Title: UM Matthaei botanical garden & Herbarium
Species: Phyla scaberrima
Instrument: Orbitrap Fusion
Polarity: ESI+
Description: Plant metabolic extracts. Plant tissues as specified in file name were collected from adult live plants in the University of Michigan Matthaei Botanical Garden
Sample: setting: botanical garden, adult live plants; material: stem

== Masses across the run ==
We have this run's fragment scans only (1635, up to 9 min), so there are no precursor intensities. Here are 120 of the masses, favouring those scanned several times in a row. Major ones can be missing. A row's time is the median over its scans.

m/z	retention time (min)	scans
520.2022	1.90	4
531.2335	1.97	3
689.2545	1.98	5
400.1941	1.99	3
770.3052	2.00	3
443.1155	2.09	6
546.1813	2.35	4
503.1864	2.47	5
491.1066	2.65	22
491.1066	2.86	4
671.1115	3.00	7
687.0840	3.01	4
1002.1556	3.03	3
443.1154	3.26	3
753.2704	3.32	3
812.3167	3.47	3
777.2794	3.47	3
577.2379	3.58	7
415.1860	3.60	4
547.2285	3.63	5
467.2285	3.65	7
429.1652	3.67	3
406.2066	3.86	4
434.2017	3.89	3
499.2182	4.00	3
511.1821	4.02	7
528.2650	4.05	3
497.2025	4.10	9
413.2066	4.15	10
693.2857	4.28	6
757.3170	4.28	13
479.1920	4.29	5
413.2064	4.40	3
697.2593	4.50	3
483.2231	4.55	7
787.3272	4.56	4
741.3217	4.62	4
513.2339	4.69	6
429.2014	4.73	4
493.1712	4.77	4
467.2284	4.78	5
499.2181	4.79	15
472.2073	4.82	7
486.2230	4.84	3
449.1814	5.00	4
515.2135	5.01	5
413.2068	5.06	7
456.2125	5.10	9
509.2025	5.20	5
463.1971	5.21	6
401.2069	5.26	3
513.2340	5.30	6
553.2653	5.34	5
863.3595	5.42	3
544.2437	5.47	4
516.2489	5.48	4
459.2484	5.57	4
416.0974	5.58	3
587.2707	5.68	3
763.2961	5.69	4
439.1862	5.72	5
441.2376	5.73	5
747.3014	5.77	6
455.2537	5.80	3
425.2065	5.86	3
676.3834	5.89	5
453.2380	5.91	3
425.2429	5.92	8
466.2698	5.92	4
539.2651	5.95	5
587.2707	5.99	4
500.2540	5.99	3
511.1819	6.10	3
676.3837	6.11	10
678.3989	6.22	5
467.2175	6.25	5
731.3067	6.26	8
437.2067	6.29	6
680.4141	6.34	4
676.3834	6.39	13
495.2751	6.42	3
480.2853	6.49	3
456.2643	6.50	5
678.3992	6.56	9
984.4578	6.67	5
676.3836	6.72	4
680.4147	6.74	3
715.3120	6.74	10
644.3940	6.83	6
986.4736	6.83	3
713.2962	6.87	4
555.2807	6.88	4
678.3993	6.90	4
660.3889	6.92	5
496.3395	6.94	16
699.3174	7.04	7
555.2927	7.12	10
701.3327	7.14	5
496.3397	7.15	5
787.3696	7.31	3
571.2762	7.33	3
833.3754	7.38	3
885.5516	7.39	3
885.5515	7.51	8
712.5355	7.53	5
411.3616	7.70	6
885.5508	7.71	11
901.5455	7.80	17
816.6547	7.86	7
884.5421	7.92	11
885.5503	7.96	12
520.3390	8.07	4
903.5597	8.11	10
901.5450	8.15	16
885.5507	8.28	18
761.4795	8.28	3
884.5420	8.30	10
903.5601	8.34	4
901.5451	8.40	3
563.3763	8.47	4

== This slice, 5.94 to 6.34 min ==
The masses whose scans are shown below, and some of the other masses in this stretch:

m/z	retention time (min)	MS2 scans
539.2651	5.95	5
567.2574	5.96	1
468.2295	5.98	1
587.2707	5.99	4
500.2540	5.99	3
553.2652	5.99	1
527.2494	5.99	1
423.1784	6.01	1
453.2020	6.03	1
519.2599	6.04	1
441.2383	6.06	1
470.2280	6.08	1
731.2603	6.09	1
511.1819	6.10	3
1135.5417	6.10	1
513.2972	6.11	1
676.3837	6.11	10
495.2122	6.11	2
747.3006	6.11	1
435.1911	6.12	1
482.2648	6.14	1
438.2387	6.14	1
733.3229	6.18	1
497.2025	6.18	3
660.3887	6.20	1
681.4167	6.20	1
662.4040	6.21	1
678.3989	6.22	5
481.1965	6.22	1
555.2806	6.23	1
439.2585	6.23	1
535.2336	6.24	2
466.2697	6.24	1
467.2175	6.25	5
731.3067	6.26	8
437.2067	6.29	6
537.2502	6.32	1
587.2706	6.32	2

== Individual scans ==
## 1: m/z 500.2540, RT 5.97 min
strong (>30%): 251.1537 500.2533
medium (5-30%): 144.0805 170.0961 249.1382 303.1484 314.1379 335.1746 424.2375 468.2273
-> Ion formula C30H34N3O4+; adduct and structure open.
Fragment ions: 500.2533 precursor; 468.2273 C29H30N3O3+ (CH4O lost); 424.2375 C28H30N3O+ (C2H4O3 lost); 335.1746 C21H23N2O2+; 314.1379 C18H20NO4+; 303.1484 C20H19N2O+; 251.1537 C17H19N2+; 249.1382 C17H17N2+; 170.0961 C12H12N+; 144.0805 C10H10N+

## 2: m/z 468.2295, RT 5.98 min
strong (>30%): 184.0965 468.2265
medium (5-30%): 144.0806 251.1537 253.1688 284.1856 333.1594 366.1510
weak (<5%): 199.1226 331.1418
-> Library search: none. Formula: undetermined. By mass alone: 144.0806 C10H10N+.

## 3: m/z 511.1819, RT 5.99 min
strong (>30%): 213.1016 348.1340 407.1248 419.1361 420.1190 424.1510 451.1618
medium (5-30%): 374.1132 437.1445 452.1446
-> Ion C25H27N4O8+, likely [M+H]+ of C25H26N4O8; structure open.
Fragment ions: 452.1446 C23H22N3O7+ (C2H5NO lost); 437.1445 C22H21N4O6+ (C3H6O2 lost); 420.1190 C22H18N3O6+ (C3H9NO2 lost); 419.1361 C24H21NO6+•; 374.1132 C21H16N3O4+; 348.1340 C20H18N3O3+; 213.1016 C13H13N2O+

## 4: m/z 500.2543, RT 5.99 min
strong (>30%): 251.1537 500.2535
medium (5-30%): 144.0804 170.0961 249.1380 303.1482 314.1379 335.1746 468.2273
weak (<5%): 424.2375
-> Ion formula C30H34N3O4+; adduct and structure open.
Fragment ions: 500.2535 precursor; 468.2273 C29H30N3O3+ (CH4O lost); 424.2375 C28H30N3O+ (C2H4O3 lost); 335.1746 C21H23N2O2+; 314.1379 C18H20NO4+; 303.1482 C20H19N2O+; 251.1537 C17H19N2+; 249.1380 C17H17N2+; 170.0961 C12H12N+; 144.0804 C10H10N+

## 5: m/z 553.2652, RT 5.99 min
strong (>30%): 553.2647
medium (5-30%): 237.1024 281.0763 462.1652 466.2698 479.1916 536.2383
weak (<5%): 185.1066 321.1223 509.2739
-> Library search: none. Tentative formulas, best first: C29H37N4O7+, score 0.89. If right, neutral C29H36N4O7, [M+H]+. Under C29H37N4O7+: assigned product ions: 536.2383 C29H34N3O7+, 509.2739 C28H37N4O5+, 479.1916 C25H27N4O6+, 466.2698 C27H36N3O4+, 321.1223 C19H17N2O3+, 281.0763 C12H13N2O6+, 237.1024 C15H13N2O+, 185.1066 C12H13N2+. Losses from the precursor: NH3 to 536.2383.

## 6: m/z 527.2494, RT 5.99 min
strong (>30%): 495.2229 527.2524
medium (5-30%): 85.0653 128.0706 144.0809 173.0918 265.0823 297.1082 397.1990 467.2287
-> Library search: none. Tentative formulas, best first: C27H35N4O7+, score 0.10. Losses from the precursor: CH4O to 495.2229, C2H4O2 to 467.2287. By mass alone: 173.0918 C7H13N2O3+, 144.0809 C10H10N+, 128.0706 C6H10NO2+.

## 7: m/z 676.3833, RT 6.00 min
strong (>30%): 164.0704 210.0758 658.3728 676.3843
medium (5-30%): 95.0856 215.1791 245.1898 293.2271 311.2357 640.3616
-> Tentative composition C40H54NO8+.
Fragment ions: 676.3843 precursor; 658.3728 C40H52NO7+ (H2O lost); 640.3616 C40H50NO6+ (2 H2O lost); 311.2357 C22H31O+; 245.1898 C17H25O+; 215.1791 C16H23+; 210.0758 C10H12NO4+; 164.0704 C9H10NO2+; 95.0856 C7H11+

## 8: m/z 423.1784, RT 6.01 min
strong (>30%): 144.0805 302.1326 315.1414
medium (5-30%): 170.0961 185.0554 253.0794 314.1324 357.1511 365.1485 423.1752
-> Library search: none. Formula: undetermined. By mass alone: 170.0961 C12H12N+, 144.0805 C10H10N+.

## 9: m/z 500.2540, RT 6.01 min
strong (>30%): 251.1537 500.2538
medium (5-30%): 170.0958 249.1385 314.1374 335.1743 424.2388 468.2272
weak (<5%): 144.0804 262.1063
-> Ion formula C30H34N3O4+; adduct and structure open.
Fragment ions: 500.2538 precursor; 468.2272 C29H30N3O3+ (CH4O lost); 335.1743 C21H23N2O2+; 314.1374 C18H20NO4+; 251.1537 C17H19N2+; 249.1385 C17H17N2+; 170.0958 C12H12N+

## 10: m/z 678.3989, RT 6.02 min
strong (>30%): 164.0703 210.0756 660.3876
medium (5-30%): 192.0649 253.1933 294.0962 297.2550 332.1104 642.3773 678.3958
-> Tentative composition C40H56NO8+.
Fragment ions: 678.3958 precursor; 660.3876 C40H54NO7+ (H2O lost); 642.3773 C40H52NO6+ (2 H2O lost); 294.0962 C14H16NO6+; 210.0756 C10H12NO4+; 192.0649 C10H10NO3+; 164.0703 C9H10NO2+

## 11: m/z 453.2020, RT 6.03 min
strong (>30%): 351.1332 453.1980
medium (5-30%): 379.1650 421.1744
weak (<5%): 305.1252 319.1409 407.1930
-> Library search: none. Tentative formulas, best first: C25H29N2O6+, score 0.85. If right, neutral C25H28N2O6, [M+H]+. Under C25H29N2O6+: fragment formulas: 421.1744 C24H25N2O5+, 379.1650 C22H23N2O4+, 351.1332 C20H19N2O4+.

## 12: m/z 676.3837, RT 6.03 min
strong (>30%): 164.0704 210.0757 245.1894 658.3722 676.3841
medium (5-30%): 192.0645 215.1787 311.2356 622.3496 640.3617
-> Tentative composition C40H54NO8+.
Fragment ions: 676.3841 precursor; 658.3722 C40H52NO7+ (H2O lost); 640.3617 C40H50NO6+ (2 H2O lost); 311.2356 C22H31O+; 245.1894 C17H25O+; 215.1787 C16H23+; 210.0757 C10H12NO4+; 192.0645 C10H10NO3+; 164.0704 C9H10NO2+

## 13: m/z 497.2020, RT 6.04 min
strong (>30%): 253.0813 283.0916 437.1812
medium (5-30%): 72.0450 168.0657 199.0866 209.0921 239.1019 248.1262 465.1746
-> Ion C25H29N4O7+, likely [M+H]+ of C25H28N4O7; structure open.
Fragment ions: 437.1812 C23H25N4O5+ (C2H4O2 lost); 283.0916 C12H15N2O6+; 253.0813 C11H13N2O5+; 248.1262 C12H16N4O2+•; 239.1019 C11H15N2O4+; 209.0921 C10H13N2O3+; 199.0866 C12H11N2O+; 168.0657 C8H10NO3+; 72.0450 C3H6NO+

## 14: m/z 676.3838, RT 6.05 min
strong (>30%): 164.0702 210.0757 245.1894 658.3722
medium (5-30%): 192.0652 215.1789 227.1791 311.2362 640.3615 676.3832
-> Tentative composition C40H54NO8+.
Fragment ions: 676.3832 precursor; 658.3722 C40H52NO7+ (H2O lost); 640.3615 C40H50NO6+ (2 H2O lost); 311.2362 C22H31O+; 245.1894 C17H25O+; 227.1791 C17H23+; 215.1789 C16H23+; 210.0757 C10H12NO4+; 192.0652 C10H10NO3+; 164.0702 C9H10NO2+

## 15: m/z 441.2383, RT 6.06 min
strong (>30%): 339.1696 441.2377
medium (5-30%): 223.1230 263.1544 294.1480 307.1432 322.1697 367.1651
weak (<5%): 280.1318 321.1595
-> Tentative composition C25H33N2O5+.
Fragment ions: 441.2377 precursor; 367.1651 C21H23N2O4+ (C4H10O lost); 339.1696 C20H23N2O3+; 321.1595 C20H21N2O2+; 307.1432 C19H19N2O2+; 294.1480 C19H20NO2+; 280.1318 C18H18NO2+; 263.1544 C18H19N2+; 223.1230 C15H15N2+

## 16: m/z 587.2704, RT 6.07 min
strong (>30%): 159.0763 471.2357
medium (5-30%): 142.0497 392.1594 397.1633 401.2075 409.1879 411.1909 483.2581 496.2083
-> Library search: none. Tentative formulas, best first: C29H39N4O9+, score 0.10. Losses from the precursor: C3H9NO2 to 496.2083. By mass alone: 159.0763 C6H11N2O3+, 142.0497 C6H8NO3+.

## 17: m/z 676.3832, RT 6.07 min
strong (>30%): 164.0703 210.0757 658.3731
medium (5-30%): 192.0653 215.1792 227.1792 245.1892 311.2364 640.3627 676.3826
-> Tentative composition C40H54NO8+.
Fragment ions: 676.3826 precursor; 658.3731 C40H52NO7+ (H2O lost); 640.3627 C40H50NO6+ (2 H2O lost); 311.2364 C22H31O+; 245.1892 C17H25O+; 227.1792 C17H23+; 215.1792 C16H23+; 210.0757 C10H12NO4+; 192.0653 C10H10NO3+; 164.0703 C9H10NO2+

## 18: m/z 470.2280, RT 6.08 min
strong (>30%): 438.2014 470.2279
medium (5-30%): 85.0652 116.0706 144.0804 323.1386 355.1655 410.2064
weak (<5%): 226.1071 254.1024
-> Ion C25H32N3O6+, likely [M+H]+ of C25H31N3O6; structure open.
Fragment ions: 470.2279 precursor; 438.2014 C24H28N3O5+ (CH4O lost); 410.2064 C23H28N3O4+ (C2H4O2 lost); 355.1655 C20H23N2O4+; 323.1386 C19H19N2O3+; 254.1024 C12H16NO5+; 226.1071 C11H16NO4+; 144.0804 C10H10N+; 116.0706 C5H10NO2+; 85.0652 C5H9O+

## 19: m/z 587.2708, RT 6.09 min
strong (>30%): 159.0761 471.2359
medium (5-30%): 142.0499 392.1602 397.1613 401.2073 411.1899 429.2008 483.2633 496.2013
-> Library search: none. Formula: undetermined. By mass alone: 159.0761 C6H11N2O3+, 142.0499 C6H8NO3+.

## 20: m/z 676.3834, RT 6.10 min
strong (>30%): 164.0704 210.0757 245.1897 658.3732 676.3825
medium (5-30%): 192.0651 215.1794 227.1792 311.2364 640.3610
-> Tentative composition C40H54NO8+.
Fragment ions: 676.3825 precursor; 658.3732 C40H52NO7+ (H2O lost); 640.3610 C40H50NO6+ (2 H2O lost); 311.2364 C22H31O+; 245.1897 C17H25O+; 227.1792 C17H23+; 215.1794 C16H23+; 210.0757 C10H12NO4+; 192.0651 C10H10NO3+; 164.0704 C9H10NO2+

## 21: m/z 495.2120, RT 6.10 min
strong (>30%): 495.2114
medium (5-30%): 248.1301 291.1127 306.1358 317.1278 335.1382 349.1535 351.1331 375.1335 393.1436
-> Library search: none. Tentative formulas, best first: C27H31N2O7+, score 0.81. If right, neutral C27H30N2O7, [M+H]+. Under C27H31N2O7+: fragment formulas: 393.1436 C22H21N2O5+, 375.1335 C22H19N2O4+, 351.1331 C20H19N2O4+, 349.1535 C21H21N2O3+, 335.1382 C20H19N2O3+, 317.1278 C20H17N2O2+, 291.1127 C18H15N2O2+. Losses from the precursor: C6H10O4 to 349.1535.

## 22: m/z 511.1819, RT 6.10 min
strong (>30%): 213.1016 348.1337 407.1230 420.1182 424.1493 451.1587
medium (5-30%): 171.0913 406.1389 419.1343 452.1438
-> Ion C25H27N4O8+, likely [M+H]+ of C25H26N4O8; structure open.
Fragment ions: 452.1438 C23H22N3O7+ (C2H5NO lost); 424.1493 C22H22N3O6+ (C3H5NO2 lost); 420.1182 C22H18N3O6+ (C3H9NO2 lost); 419.1343 C22H19N4O5+ (C3H8O3 lost); 407.1230 C22H19N2O6+; 406.1389 C22H20N3O5+; 348.1337 C20H18N3O3+; 213.1016 C13H13N2O+; 171.0913 C11H11N2+

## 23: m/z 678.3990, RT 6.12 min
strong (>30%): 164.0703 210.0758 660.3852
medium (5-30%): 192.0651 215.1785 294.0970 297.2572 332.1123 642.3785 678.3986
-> Tentative composition C40H56NO8+.
Fragment ions: 678.3986 precursor; 642.3785 C40H52NO6+ (2 H2O lost); 332.1123 C17H18NO6+; 297.2572 C22H33+; 294.0970 C14H16NO6+; 215.1785 C16H23+; 210.0758 C10H12NO4+; 192.0651 C10H10NO3+; 164.0703 C9H10NO2+

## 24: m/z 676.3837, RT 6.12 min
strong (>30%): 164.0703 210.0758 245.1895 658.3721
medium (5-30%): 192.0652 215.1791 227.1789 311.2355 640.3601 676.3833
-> Tentative composition C40H54NO8+.
Fragment ions: 676.3833 precursor; 658.3721 C40H52NO7+ (H2O lost); 245.1895 C17H25O+; 227.1789 C17H23+; 215.1791 C16H23+; 210.0758 C10H12NO4+; 192.0652 C10H10NO3+; 164.0703 C9H10NO2+

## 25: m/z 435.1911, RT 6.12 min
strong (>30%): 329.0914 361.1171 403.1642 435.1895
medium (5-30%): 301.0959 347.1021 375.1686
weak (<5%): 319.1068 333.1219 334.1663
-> Reads as iron adduct ion (FeC18H37NO7+).

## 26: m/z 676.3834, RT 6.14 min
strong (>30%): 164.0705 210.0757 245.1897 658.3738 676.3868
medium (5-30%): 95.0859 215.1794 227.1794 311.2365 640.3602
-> Tentative composition C40H54NO8+.
Fragment ions: 676.3868 precursor; 658.3738 C40H52NO7+ (H2O lost); 311.2365 C22H31O+; 245.1897 C17H25O+; 227.1794 C17H23+; 215.1794 C16H23+; 210.0757 C10H12NO4+; 164.0705 C9H10NO2+; 95.0859 C7H11+

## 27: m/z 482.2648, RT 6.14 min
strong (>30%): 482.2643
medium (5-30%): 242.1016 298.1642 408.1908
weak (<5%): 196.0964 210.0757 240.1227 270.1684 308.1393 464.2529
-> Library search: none. Tentative formulas, best first: C27H36N3O5+, score 0.62. If right, neutral C27H35N3O5, [M+H]+. Under C27H36N3O5+: assigned ions: 464.2529 C27H34N3O4+, 408.1908 C23H26N3O4+, 308.1393 C18H18N3O2+, 298.1642 C15H24NO5+, 242.1016 C11H16NO5+, 240.1227 C12H18NO4+, 210.0757 C10H12NO4+, 196.0964 C10H14NO3+.

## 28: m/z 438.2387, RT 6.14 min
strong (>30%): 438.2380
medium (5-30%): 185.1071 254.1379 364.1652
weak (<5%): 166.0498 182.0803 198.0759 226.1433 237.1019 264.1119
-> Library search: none. Tentative formulas, best first: C25H32N3O4+, score 0.27.

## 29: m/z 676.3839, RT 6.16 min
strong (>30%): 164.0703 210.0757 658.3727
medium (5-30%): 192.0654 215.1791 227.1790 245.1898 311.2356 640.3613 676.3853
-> Tentative composition C40H54NO8+.
Fragment ions: 676.3853 precursor; 658.3727 C40H52NO7+ (H2O lost); 640.3613 C40H50NO6+ (2 H2O lost); 311.2356 C22H31O+; 245.1898 C17H25O+; 227.1790 C17H23+; 215.1791 C16H23+; 210.0757 C10H12NO4+; 192.0654 C10H10NO3+; 164.0703 C9H10NO2+

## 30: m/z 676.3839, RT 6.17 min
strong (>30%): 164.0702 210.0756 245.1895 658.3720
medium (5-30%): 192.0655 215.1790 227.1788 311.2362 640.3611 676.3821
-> Tentative composition C40H54NO8+.
Fragment ions: 676.3821 precursor; 658.3720 C40H52NO7+ (H2O lost); 640.3611 C40H50NO6+ (2 H2O lost); 311.2362 C22H31O+; 245.1895 C17H25O+; 227.1788 C17H23+; 215.1790 C16H23+; 210.0756 C10H12NO4+; 192.0655 C10H10NO3+; 164.0702 C9H10NO2+

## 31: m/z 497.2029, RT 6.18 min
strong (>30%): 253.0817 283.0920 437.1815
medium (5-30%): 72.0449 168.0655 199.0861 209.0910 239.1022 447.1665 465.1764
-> Ion C25H29N4O7+, likely [M+H]+ of C25H28N4O7; structure open.
Fragment ions: 465.1764 C24H25N4O6+ (CH4O lost); 447.1665 C24H23N4O5+; 437.1815 C23H25N4O5+ (C2H4O2 lost); 283.0920 C12H15N2O6+; 253.0817 C11H13N2O5+; 239.1022 C11H15N2O4+; 209.0910 C10H13N2O3+; 199.0861 C12H11N2O+; 168.0655 C8H10NO3+; 72.0449 C3H6NO+

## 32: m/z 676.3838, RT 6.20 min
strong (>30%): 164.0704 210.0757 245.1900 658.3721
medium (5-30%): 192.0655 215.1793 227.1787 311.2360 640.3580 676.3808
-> Tentative composition C40H54NO8+.
Fragment ions: 676.3808 precursor; 658.3721 C40H52NO7+ (H2O lost); 311.2360 C22H31O+; 245.1900 C17H25O+; 227.1787 C17H23+; 215.1793 C16H23+; 210.0757 C10H12NO4+; 192.0655 C10H10NO3+; 164.0704 C9H10NO2+

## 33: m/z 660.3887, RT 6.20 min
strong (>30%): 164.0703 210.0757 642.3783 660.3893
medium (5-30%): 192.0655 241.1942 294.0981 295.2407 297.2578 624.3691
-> Tentative composition C40H54NO7+.
Fragment ions: 660.3893 precursor; 642.3783 C40H52NO6+ (H2O lost); 624.3691 C40H50NO5+ (2 H2O lost); 297.2578 C22H33+; 295.2407 C22H31+; 241.1942 C18H25+; 210.0757 C10H12NO4+; 192.0655 C10H10NO3+; 164.0703 C9H10NO2+

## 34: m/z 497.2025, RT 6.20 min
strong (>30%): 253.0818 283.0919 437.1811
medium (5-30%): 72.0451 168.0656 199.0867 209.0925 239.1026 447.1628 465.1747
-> Ion C25H29N4O7+, likely [M+H]+ of C25H28N4O7; structure open.
Fragment ions: 437.1811 C23H25N4O5+ (C2H4O2 lost); 283.0919 C12H15N2O6+; 253.0818 C11H13N2O5+; 239.1026 C11H15N2O4+; 209.0925 C10H13N2O3+; 199.0867 C12H11N2O+; 168.0656 C8H10NO3+; 72.0451 C3H6NO+

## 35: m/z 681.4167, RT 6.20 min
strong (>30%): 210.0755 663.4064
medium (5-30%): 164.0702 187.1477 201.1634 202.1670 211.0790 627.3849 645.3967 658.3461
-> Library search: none. Formula: undetermined. Losses from the precursor: H2O to 663.4064, 2 H2O to 645.3967, 3 H2O to 627.3849.

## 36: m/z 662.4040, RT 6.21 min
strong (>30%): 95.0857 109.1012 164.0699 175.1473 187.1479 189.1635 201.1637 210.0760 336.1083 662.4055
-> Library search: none. Tentative formulas, best first: C40H56NO7+, score 0.82. Under C40H56NO7+: fragment formulas: 210.0760 C10H12NO4+, 201.1637 C15H21+, 189.1635 C14H21+, 187.1479 C14H19+, 175.1473 C13H19+, 164.0699 C9H10NO2+, 109.1012 C8H13+, 95.0857 C7H11+.

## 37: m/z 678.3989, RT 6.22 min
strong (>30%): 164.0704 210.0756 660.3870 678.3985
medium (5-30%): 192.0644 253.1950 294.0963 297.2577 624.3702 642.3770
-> Tentative composition C40H56NO8+.
Fragment ions: 678.3985 precursor; 660.3870 C40H54NO7+ (H2O lost); 642.3770 C40H52NO6+ (2 H2O lost); 297.2577 C22H33+; 294.0963 C14H16NO6+; 253.1950 C19H25+; 210.0756 C10H12NO4+; 192.0644 C10H10NO3+; 164.0704 C9H10NO2+

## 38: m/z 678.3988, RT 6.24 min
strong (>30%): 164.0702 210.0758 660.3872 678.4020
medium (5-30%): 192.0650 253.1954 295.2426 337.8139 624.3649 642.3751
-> Tentative composition C40H56NO8+.
Fragment ions: 678.4020 precursor; 660.3872 C40H54NO7+ (H2O lost); 295.2426 C22H31+; 253.1954 C19H25+; 210.0758 C10H12NO4+; 192.0650 C10H10NO3+; 164.0702 C9H10NO2+

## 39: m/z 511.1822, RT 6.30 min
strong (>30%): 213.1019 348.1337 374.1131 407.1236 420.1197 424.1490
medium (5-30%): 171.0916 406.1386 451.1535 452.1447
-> Ion C25H27N4O8+, likely [M+H]+ of C25H26N4O8; structure open.
Fragment ions: 452.1447 C23H22N3O7+ (C2H5NO lost); 424.1490 C22H22N3O6+ (C3H5NO2 lost); 407.1236 C22H19N2O6+; 406.1386 C22H20N3O5+; 374.1131 C21H16N3O4+; 348.1337 C20H18N3O3+; 213.1019 C13H13N2O+; 171.0916 C11H11N2+

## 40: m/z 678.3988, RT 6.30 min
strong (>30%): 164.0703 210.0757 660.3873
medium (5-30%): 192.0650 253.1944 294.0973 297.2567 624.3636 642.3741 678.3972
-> Tentative composition C40H56NO8+.
Fragment ions: 678.3972 precursor; 660.3873 C40H54NO7+ (H2O lost); 297.2567 C22H33+; 294.0973 C14H16NO6+; 253.1944 C19H25+; 210.0757 C10H12NO4+; 192.0650 C10H10NO3+; 164.0703 C9H10NO2+

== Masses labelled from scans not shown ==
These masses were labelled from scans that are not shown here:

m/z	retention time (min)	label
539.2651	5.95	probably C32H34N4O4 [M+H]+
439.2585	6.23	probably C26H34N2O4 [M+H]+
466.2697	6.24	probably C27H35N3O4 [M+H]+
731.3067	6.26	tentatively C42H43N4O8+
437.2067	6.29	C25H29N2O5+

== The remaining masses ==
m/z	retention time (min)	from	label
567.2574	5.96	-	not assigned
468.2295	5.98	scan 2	not assigned
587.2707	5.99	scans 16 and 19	not assigned
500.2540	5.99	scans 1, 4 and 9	C30H34N3O4+
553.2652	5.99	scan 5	not assigned
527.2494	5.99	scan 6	not assigned
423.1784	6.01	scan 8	not assigned
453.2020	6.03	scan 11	not assigned
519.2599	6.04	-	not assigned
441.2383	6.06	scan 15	tentatively C25H33N2O5+
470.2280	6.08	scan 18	probably C25H31N3O6 [M+H]+
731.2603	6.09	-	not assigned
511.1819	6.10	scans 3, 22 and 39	probably C25H26N4O8 [M+H]+
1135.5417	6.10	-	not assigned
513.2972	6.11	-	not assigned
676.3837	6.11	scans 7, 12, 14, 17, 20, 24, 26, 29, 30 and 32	tentatively C40H54NO8+
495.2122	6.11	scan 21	not assigned
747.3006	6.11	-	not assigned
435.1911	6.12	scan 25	probably an iron adduct ion
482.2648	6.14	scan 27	not assigned
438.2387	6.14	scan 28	not assigned
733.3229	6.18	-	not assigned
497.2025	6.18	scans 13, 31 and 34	probably C25H28N4O7 [M+H]+
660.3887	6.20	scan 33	tentatively C40H54NO7+
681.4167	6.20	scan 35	not assigned
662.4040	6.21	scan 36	not assigned
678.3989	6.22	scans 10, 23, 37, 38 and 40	tentatively C40H56NO8+
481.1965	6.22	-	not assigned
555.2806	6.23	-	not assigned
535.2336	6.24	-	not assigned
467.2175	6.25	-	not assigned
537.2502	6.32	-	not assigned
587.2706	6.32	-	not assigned